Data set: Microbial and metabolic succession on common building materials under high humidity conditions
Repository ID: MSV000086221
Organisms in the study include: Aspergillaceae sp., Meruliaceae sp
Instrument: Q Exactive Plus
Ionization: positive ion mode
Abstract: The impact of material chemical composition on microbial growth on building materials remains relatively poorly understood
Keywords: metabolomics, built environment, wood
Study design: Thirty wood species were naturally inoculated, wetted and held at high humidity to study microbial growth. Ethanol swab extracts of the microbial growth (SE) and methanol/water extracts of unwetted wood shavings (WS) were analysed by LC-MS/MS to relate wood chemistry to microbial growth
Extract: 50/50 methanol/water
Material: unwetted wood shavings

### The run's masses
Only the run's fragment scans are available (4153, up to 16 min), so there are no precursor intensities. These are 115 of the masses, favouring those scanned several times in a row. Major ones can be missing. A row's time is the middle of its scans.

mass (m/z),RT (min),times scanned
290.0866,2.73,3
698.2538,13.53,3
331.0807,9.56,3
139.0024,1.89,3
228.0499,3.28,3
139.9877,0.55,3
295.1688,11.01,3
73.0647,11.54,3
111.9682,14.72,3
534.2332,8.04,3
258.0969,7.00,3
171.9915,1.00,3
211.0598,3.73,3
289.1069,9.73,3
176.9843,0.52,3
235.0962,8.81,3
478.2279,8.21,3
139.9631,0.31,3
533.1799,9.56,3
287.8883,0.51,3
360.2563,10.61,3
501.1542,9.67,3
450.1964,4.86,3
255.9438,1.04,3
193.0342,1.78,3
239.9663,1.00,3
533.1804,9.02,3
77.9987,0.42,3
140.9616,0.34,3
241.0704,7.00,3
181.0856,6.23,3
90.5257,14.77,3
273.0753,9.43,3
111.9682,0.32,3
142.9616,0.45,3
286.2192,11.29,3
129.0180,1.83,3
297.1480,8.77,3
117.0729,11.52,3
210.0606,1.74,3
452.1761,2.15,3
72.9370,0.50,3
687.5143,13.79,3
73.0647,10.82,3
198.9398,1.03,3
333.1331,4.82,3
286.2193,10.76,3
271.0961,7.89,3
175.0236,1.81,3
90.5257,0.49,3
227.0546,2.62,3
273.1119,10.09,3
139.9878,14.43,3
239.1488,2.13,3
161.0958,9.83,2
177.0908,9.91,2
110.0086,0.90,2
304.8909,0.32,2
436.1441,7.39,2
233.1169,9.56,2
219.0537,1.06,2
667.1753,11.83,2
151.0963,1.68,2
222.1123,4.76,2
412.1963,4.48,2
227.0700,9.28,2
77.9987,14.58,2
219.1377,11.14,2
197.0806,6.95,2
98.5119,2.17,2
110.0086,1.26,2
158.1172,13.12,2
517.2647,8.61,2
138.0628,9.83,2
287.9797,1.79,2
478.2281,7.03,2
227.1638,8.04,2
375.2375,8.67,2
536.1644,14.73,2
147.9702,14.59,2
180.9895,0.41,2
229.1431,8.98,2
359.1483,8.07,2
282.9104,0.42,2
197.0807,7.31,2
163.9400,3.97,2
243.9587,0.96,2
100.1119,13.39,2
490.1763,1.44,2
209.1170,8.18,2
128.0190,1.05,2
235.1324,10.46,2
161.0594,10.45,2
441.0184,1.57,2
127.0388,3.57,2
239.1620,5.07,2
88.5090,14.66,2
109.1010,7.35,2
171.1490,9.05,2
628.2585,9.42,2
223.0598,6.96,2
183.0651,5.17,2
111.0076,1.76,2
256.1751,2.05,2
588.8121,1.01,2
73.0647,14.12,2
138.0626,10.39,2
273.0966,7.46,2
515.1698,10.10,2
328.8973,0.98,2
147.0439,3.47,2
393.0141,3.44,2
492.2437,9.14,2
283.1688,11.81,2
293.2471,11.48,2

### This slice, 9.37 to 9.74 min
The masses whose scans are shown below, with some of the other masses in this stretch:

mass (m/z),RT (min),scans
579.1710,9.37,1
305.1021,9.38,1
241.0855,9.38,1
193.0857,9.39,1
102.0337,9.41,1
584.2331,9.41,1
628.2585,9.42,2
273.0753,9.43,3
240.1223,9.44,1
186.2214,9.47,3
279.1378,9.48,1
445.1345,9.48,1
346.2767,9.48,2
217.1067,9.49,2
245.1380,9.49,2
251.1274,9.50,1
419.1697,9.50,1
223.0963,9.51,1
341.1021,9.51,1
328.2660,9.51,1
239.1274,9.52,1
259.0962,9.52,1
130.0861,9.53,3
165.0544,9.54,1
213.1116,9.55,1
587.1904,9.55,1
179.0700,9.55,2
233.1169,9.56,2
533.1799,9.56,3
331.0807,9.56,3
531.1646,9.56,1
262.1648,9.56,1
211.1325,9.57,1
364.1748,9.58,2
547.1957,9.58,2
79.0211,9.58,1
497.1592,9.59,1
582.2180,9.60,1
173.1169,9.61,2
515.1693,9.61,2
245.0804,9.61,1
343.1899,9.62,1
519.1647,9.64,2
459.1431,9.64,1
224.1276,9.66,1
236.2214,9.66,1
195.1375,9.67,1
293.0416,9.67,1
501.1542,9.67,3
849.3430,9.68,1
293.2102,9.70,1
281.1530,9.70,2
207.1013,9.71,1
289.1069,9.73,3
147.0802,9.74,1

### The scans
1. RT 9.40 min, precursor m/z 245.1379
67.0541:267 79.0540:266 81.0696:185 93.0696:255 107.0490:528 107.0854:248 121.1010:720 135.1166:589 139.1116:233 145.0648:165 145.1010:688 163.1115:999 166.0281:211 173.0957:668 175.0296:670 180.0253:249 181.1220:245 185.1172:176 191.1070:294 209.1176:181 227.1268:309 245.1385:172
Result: Ion C12H21O5+, likely [M+H]+ of C12H20O5; structure open. Confidence 0.84.
Fragment ions: 67.0541: C5H7+; 79.0540: C6H7+; 81.0696: C6H9+; 93.0696: C7H9+; 107.0490: C7H7O+; 107.0854: C8H11+; 121.1010: C9H13+; 135.1166: C10H15+; 139.1116: C9H15O+; 145.0648: C10H9O+; 145.1010: C11H13+; 163.1115: C11H15O+; 173.0957: C12H13O+; 181.1220: C11H17O2+ (CH2O2 + H2O lost); 185.1172: C10H17O3+ (C2H4O2 lost); 191.1070: C12H15O2+ (3 H2O lost); 209.1176: C12H17O3+ (2 H2O lost); 227.1268: C12H19O4+ (H2O lost); 245.1385: C12H21O5+ (precursor)

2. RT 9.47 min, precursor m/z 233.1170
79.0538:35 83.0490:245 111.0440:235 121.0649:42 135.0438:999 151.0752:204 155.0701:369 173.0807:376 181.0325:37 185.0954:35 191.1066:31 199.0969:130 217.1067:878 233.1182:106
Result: The ion is C14H17O3+. A better scan would help confirm this. Confidence 0.98.
Fragment ions: 83.0490: C5H7O+; 111.0440: C6H7O2+; 121.0649: C8H9O+; 135.0438: C8H7O2+ (C6H10O lost); 151.0752: C9H11O2+ (C5H6O lost); 155.0701: C8H11O3+ (C6H6 lost); 233.1182: C14H17O3+ (precursor)

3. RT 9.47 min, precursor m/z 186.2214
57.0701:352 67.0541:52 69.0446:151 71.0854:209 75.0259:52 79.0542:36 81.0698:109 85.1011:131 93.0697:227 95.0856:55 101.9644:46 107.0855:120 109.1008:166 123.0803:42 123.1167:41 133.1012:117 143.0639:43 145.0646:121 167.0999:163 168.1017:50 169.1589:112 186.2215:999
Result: The ion is C12H28N+.

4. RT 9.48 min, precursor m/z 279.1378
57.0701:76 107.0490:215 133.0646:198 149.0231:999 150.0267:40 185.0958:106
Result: Tentative composition C19H19O2+. This ion alone may not settle the call. Some main peaks are unassigned, so the spectrum may be mixed.

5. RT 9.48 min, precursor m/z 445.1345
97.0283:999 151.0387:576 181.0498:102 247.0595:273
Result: Tentative composition C19H25O12+. Confidence 0.80. Class: Tannins.
Fragment ions: 97.0283: C5H5O2+; 151.0387: C8H7O3+; 181.0498: C9H9O4+; 247.0595: C13H11O5+

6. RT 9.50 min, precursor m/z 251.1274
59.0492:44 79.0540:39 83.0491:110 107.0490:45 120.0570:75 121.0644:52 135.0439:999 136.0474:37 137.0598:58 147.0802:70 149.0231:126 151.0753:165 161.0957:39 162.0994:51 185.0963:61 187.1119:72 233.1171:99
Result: Ion C14H19O4+, likely [M+H]+ of C14H18O4; structure open. Confidence 0.97.
Fragment ions: 59.0492: C3H7O+; 83.0491: C5H7O+; 107.0490: C7H7O+; 121.0644: C8H9O+; 135.0439: C8H7O2+; 137.0598: C8H9O2+; 147.0802: C10H11O+; 149.0231: C8H5O3+; 151.0753: C9H11O2+; 185.0963: C13H13O+; 187.1119: C13H15O+ (CH2O2 + H2O lost); 233.1171: C14H17O3+ (H2O lost)

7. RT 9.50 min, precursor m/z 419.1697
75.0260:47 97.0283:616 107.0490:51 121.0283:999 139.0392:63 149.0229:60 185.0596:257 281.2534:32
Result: Tentative composition C22H27O8+. Confidence 0.65.
Ranked candidates for C22H26O8 [M+H]+: syringaresinol, COc1cc(C2OCC3C(c4cc(OC)c(O)c(OC)c4)OCC23)cc(OC)c1O (0.20); none of these (0.80)
Fragment ions: 97.0283: C5H5O2+; 107.0490: C7H7O+; 121.0283: C7H5O2+; 139.0392: C7H7O3+; 149.0229: C8H5O3+; 185.0596: C12H9O2+

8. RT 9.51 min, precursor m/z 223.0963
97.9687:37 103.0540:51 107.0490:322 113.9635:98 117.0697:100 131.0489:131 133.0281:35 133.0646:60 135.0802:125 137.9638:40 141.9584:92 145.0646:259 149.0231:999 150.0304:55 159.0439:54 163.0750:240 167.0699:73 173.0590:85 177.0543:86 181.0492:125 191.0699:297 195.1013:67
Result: The ion is C12H15O4+. Confidence 1.00.
Fragment ions: 103.0540: C8H7+; 107.0490: C7H7O+; 117.0697: C9H9+; 131.0489: C9H7O+ (C3H8O3 lost); 133.0646: C9H9O+ (C3H6O3 lost); 135.0802: C9H11O+ (C3H4O3 lost); 145.0646: C10H9O+ (C2H6O3 lost); 149.0231: C8H5O3+ (C4H10O lost); 159.0439: C10H7O2+; 163.0750: C10H11O2+ (C2H4O2 lost); 167.0699: C9H11O3+ (C3H4O lost); 173.0590: C11H9O2+; 177.0543: C10H9O3+ (C2H6O lost); 181.0492: C9H9O4+ (C3H6 lost); 191.0699: C11H11O3+ (CH4O lost); 195.1013: C11H15O3+ (CO lost)

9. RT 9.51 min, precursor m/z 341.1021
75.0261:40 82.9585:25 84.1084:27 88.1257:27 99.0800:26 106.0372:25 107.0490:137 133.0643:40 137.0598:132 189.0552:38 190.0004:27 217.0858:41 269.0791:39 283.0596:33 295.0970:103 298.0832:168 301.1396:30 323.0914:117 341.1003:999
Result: The ion is C19H17O6+. Confidence 0.98.
Fragment ions: 107.0490: C7H7O+; 133.0643: C9H9O+; 137.0598: C8H9O2+; 189.0552: C11H9O3+; 217.0858: C13H13O3+; 283.0596: C16H11O5+ (C3H6O lost); 295.0970: C18H15O4+ (CH2O2 lost); 298.0832: C17H14O5+•; 323.0914: C19H15O5+ (H2O lost); 341.1003: C19H17O6+ (precursor)

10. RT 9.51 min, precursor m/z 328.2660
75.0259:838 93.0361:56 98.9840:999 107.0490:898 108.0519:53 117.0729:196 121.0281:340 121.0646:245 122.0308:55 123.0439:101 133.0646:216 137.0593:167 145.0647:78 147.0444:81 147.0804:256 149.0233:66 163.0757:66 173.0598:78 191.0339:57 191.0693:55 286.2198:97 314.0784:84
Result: Fragments with one fitting formula: 123.0439 C7H7O2+, 121.0646 C8H9O+, 107.0490 C7H7O+.

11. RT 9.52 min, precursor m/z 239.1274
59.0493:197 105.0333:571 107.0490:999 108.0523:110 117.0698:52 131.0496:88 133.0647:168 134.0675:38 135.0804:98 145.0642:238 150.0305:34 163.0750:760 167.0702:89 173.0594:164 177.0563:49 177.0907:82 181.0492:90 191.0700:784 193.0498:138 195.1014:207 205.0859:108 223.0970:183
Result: Ion C13H19O4+, likely [M+H]+ of C13H18O4; structure open. Confidence 0.96.
Fragment ions: 59.0493: C3H7O+; 105.0333: C7H5O+; 107.0490: C7H7O+; 117.0698: C9H9+; 131.0496: C9H7O+; 133.0647: C9H9O+; 135.0804: C9H11O+; 145.0642: C10H9O+; 163.0750: C10H11O2+ (C3H8O2 lost); 167.0702: C9H11O3+ (C4H8O lost); 173.0594: C11H9O2+; 177.0907: C11H13O2+ (C2H6O2 lost); 181.0492: C9H9O4+ (C4H10 lost); 191.0700: C11H11O3+; 195.1014: C11H15O3+ (C2H4O lost); 205.0859: C12H13O3+; 223.0970: C12H15O4+ (CH4 lost)

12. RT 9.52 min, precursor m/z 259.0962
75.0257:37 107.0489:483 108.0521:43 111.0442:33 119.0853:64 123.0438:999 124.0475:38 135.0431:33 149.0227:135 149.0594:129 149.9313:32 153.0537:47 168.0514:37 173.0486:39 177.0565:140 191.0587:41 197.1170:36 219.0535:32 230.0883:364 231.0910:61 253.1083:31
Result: Ion C15H15O4+, likely [M+H]+ of C15H14O4; structure open. Confidence 0.82.
Ranked candidates for C15H14O4 [M+H]+: Demethylvestitol, Oc1ccc(C2COc3cc(O)ccc3C2)c(O)c1 (0.15); 3'-Hydroxyequol, Oc1ccc2c(c1)OCC(c1ccc(O)c(O)c1)C2 (0.05); Guibourtinidol, Oc1ccc(C2Oc3cc(O)ccc3CC2O)cc1 (0.03); none of these (0.77)
Fragment ions: 107.0489: C7H7O+; 119.0853: C9H11+; 123.0438: C7H7O2+; 149.0227: C8H5O3+; 149.0594: C9H9O2+; 153.0537: C8H9O3+

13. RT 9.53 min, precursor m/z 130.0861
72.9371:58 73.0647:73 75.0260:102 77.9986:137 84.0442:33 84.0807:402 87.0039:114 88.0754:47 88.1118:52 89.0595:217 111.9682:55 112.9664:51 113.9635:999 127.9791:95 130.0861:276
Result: Ion C6H12NO2+, likely [M+H]+ of C6H11NO2; structure open. Some main peaks are unassigned, so the spectrum may be mixed.

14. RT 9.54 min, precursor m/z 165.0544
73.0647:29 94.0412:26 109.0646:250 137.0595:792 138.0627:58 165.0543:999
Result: The ion is C9H9O3+. Confidence 1.00.
Fragment ions: 109.0646: C7H9O+ (C2O2 lost); 137.0595: C8H9O2+ (CO lost); 165.0543: C9H9O3+ (precursor)

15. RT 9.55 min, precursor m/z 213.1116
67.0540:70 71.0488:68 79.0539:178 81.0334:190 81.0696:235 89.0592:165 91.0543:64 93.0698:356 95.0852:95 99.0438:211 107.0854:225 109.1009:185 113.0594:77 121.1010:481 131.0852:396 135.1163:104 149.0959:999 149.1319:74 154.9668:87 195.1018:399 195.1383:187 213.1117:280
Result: The ion is C11H17O4+. Confidence 1.00.
Fragment ions: 67.0540: C5H7+; 71.0488: C4H7O+; 79.0539: C6H7+; 81.0334: C5H5O+; 81.0696: C6H9+; 89.0592: C4H9O2+; 91.0543: C7H7+; 93.0698: C7H9+; 95.0852: C7H11+; 99.0438: C5H7O2+; 107.0854: C8H11+; 109.1009: C8H13+; 113.0594: C6H9O2+; 121.1010: C9H13+ (C2H4O4 lost); 131.0852: C10H11+; 135.1163: C10H15+ (CH2O4 lost); 149.0959: C10H13O+ (CH2O2 + H2O lost); 195.1018: C11H15O3+ (H2O lost); 213.1117: C11H17O4+ (precursor)

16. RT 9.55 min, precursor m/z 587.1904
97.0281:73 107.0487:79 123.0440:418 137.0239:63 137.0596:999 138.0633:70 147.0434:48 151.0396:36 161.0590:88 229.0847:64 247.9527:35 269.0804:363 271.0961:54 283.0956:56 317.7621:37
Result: Fragments with one fitting formula: 123.0440 C7H7O2+. Tentative formulas, best first: C21H35N2O17+ 0.10.

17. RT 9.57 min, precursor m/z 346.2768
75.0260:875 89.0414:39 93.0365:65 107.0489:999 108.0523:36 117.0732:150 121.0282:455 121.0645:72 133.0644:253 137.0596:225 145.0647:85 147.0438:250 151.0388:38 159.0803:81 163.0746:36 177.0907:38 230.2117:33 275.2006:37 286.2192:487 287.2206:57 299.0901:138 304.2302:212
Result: Tentative composition C19H40NO2S+. Confidence 0.51.
Fragment ions: 75.0260: C3H7S+; 93.0365: C3H9OS+; 107.0489: C7H7O+; 117.0732: C6H13S+; 121.0645: C8H9O+; 286.2192: C16H32NOS+ (C3H8O lost); 304.2302: C16H34NO2S+ (C3H6 lost)

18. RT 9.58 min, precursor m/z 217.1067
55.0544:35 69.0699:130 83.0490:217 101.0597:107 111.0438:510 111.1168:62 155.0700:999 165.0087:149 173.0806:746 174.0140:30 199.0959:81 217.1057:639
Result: The ion is C10H17O5+. Confidence 0.99.
Fragment ions: 69.0699: C5H9+; 83.0490: C5H7O+; 101.0597: C5H9O2+; 111.0438: C6H7O2+; 111.1168: C8H15+; 155.0700: C8H11O3+ (C2H6O2 lost); 173.0806: C8H13O4+ (C2H4O lost); 199.0959: C10H15O4+ (H2O lost); 217.1057: C10H17O5+ (precursor)

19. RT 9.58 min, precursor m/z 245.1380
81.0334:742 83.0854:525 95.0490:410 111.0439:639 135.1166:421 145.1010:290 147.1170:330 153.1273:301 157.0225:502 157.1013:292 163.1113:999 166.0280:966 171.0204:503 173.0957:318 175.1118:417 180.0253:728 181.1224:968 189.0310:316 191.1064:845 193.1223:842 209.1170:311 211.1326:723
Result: Ion C12H21O5+, likely [M+H]+ of C12H20O5; structure open. Confidence 0.92.
Ranked candidates for C12H20O5 [M+H]+: 4-Oxododecanedioic acid, O=C(O)CCCCCCCC(=O)CCC(=O)O (0.19); none of these (0.81)
Fragment ions: 81.0334: C5H5O+; 83.0854: C6H11+; 95.0490: C6H7O+; 111.0439: C6H7O2+; 135.1166: C10H15+; 145.1010: C11H13+; 147.1170: C11H15+; 153.1273: C10H17O+ (C2H4O4 lost); 163.1113: C11H15O+; 173.0957: C12H13O+; 181.1224: C11H17O2+ (CH2O2 + H2O lost); 191.1064: C12H15O2+ (3 H2O lost); 209.1170: C12H17O3+ (2 H2O lost)

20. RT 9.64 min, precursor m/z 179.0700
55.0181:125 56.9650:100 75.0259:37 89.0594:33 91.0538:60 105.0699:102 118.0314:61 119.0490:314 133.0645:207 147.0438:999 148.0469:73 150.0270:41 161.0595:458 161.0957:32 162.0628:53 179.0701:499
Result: Neutral formula C10H10O3 ([M+H]+); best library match Coniferyl aldehyde, SMILES COc1cc(C=CC=O)ccc1O.
Fragment ions: 55.0181: C3H3O+; 91.0538: C7H7+ benzyl/tropylium; 105.0699: C8H9+ (C2H2O3 lost); 119.0490: C8H7O+ (C2H4O2 lost); 133.0645: C9H9O+ (CH2O2 lost); 147.0438: C9H7O2+ coumaroyl acylium; 161.0595: C10H9O2+ (H2O lost); 179.0701: C10H11O3+ (precursor)

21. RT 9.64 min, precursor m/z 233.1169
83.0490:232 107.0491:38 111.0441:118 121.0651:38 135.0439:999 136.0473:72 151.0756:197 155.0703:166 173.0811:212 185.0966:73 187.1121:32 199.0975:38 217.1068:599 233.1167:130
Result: Appears at about the same time as scan 6, and the two masses fit one molecule, C14H18O4, as [M+H]+ there and [M+H-H2O]+ here. The ion is then C14H17O3+.
Fragment ions: 83.0490: C5H7O+; 111.0441: C6H7O2+; 135.0439: C8H7O2+ (C6H10O lost); 151.0756: C9H11O2+ (C5H6O lost); 155.0703: C8H11O3+ (C6H6 lost); 185.0966: C13H13O+ (CH4O2 lost); 233.1167: C14H17O3+ (precursor)

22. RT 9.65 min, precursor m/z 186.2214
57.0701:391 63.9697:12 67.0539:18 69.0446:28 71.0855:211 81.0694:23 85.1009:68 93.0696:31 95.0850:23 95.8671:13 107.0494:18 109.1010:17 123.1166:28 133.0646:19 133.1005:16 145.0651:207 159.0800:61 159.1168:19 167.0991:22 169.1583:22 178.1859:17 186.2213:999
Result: The ion is C12H28N+. Confidence 1.00. Class: Organonitrogen compounds.
Fragment ions: 57.0701: C4H9+; 71.0855: C5H11+; 85.1009: C6H13+; 186.2213: C12H28N+ (precursor)

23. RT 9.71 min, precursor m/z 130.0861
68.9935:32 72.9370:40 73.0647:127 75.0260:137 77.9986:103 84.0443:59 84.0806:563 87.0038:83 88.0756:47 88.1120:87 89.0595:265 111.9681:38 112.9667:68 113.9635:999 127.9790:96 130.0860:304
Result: Ion C6H12NO2+, likely [M+H]+ of C6H11NO2; structure open.

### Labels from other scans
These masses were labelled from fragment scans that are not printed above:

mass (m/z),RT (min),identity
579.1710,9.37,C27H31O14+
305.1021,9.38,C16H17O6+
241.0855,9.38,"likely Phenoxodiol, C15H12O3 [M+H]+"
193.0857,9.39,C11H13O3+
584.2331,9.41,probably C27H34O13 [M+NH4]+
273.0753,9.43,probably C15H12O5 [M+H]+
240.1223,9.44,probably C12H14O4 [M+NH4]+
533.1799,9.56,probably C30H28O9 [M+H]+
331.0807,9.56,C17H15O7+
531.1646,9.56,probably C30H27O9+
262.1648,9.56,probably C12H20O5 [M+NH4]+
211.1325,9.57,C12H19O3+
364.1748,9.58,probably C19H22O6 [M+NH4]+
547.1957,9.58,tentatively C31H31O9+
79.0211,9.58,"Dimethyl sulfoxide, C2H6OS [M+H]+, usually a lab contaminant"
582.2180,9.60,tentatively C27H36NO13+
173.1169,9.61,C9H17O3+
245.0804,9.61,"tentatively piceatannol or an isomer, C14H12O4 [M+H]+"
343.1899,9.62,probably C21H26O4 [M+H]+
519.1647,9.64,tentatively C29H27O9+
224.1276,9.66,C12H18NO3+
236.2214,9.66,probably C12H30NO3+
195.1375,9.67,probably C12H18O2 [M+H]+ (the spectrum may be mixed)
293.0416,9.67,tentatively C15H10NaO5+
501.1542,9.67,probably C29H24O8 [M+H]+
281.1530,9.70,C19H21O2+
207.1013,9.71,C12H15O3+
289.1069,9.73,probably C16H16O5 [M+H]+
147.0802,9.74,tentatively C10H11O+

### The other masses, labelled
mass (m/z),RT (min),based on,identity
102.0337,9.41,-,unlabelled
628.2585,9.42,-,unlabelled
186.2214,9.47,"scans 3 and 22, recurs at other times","probably C12H28N+ (perhaps background, or a peak's tail)"
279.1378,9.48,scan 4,tentatively C19H19O2+ (the spectrum may be mixed)
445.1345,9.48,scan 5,tentatively C19H25O12+
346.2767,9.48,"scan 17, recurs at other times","tentatively C19H40NO2S+ (perhaps background, or a peak's tail)"
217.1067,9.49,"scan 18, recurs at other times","C10H17O5+ (perhaps background, or a peak's tail)"
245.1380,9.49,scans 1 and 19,probably C12H20O5 [M+H]+
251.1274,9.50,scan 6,probably C14H18O4 [M+H]+
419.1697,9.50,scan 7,tentatively C22H27O8+
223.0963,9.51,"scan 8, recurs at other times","C12H15O4+ (perhaps background, or a peak's tail)"
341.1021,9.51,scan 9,C19H17O6+
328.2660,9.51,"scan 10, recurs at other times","unlabelled (perhaps background, or a peak's tail)"
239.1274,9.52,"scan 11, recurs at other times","probably C13H18O4 [M+H]+ (perhaps background, or a peak's tail)"
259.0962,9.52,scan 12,probably C15H14O4 [M+H]+
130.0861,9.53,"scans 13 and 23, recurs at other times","probably C6H11NO2 [M+H]+ (the spectrum may be mixed) (perhaps background, or a peak's tail)"
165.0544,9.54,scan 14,C9H9O3+
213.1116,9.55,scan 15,C11H17O4+
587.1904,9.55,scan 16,unlabelled
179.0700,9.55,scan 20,"putatively Coniferyl aldehyde, C10H10O3 [M+H]+"
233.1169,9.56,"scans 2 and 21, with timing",probably [M+H-H2O]+ of the molecule that gives 251.1274 (C14H18O4)
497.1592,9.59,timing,probably [M+H-2H2O]+ of the molecule that gives 533.1799 (C30H28O9)
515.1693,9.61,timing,probably [M+H-H2O]+ of the molecule that gives 533.1799 (C30H28O9)
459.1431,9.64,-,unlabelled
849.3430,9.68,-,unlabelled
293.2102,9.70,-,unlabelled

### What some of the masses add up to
- At 9.50 min, 2 masses probably come from one molecule, C14H18O4: 251.1274 [M+H]+ and 233.1169 [M+H-H2O]+.
- At 9.56 min, 3 masses probably come from one molecule, C30H28O9: 533.1799 [M+H]+, 515.1693 [M+H-H2O]+ and 497.1592 [M+H-2H2O]+.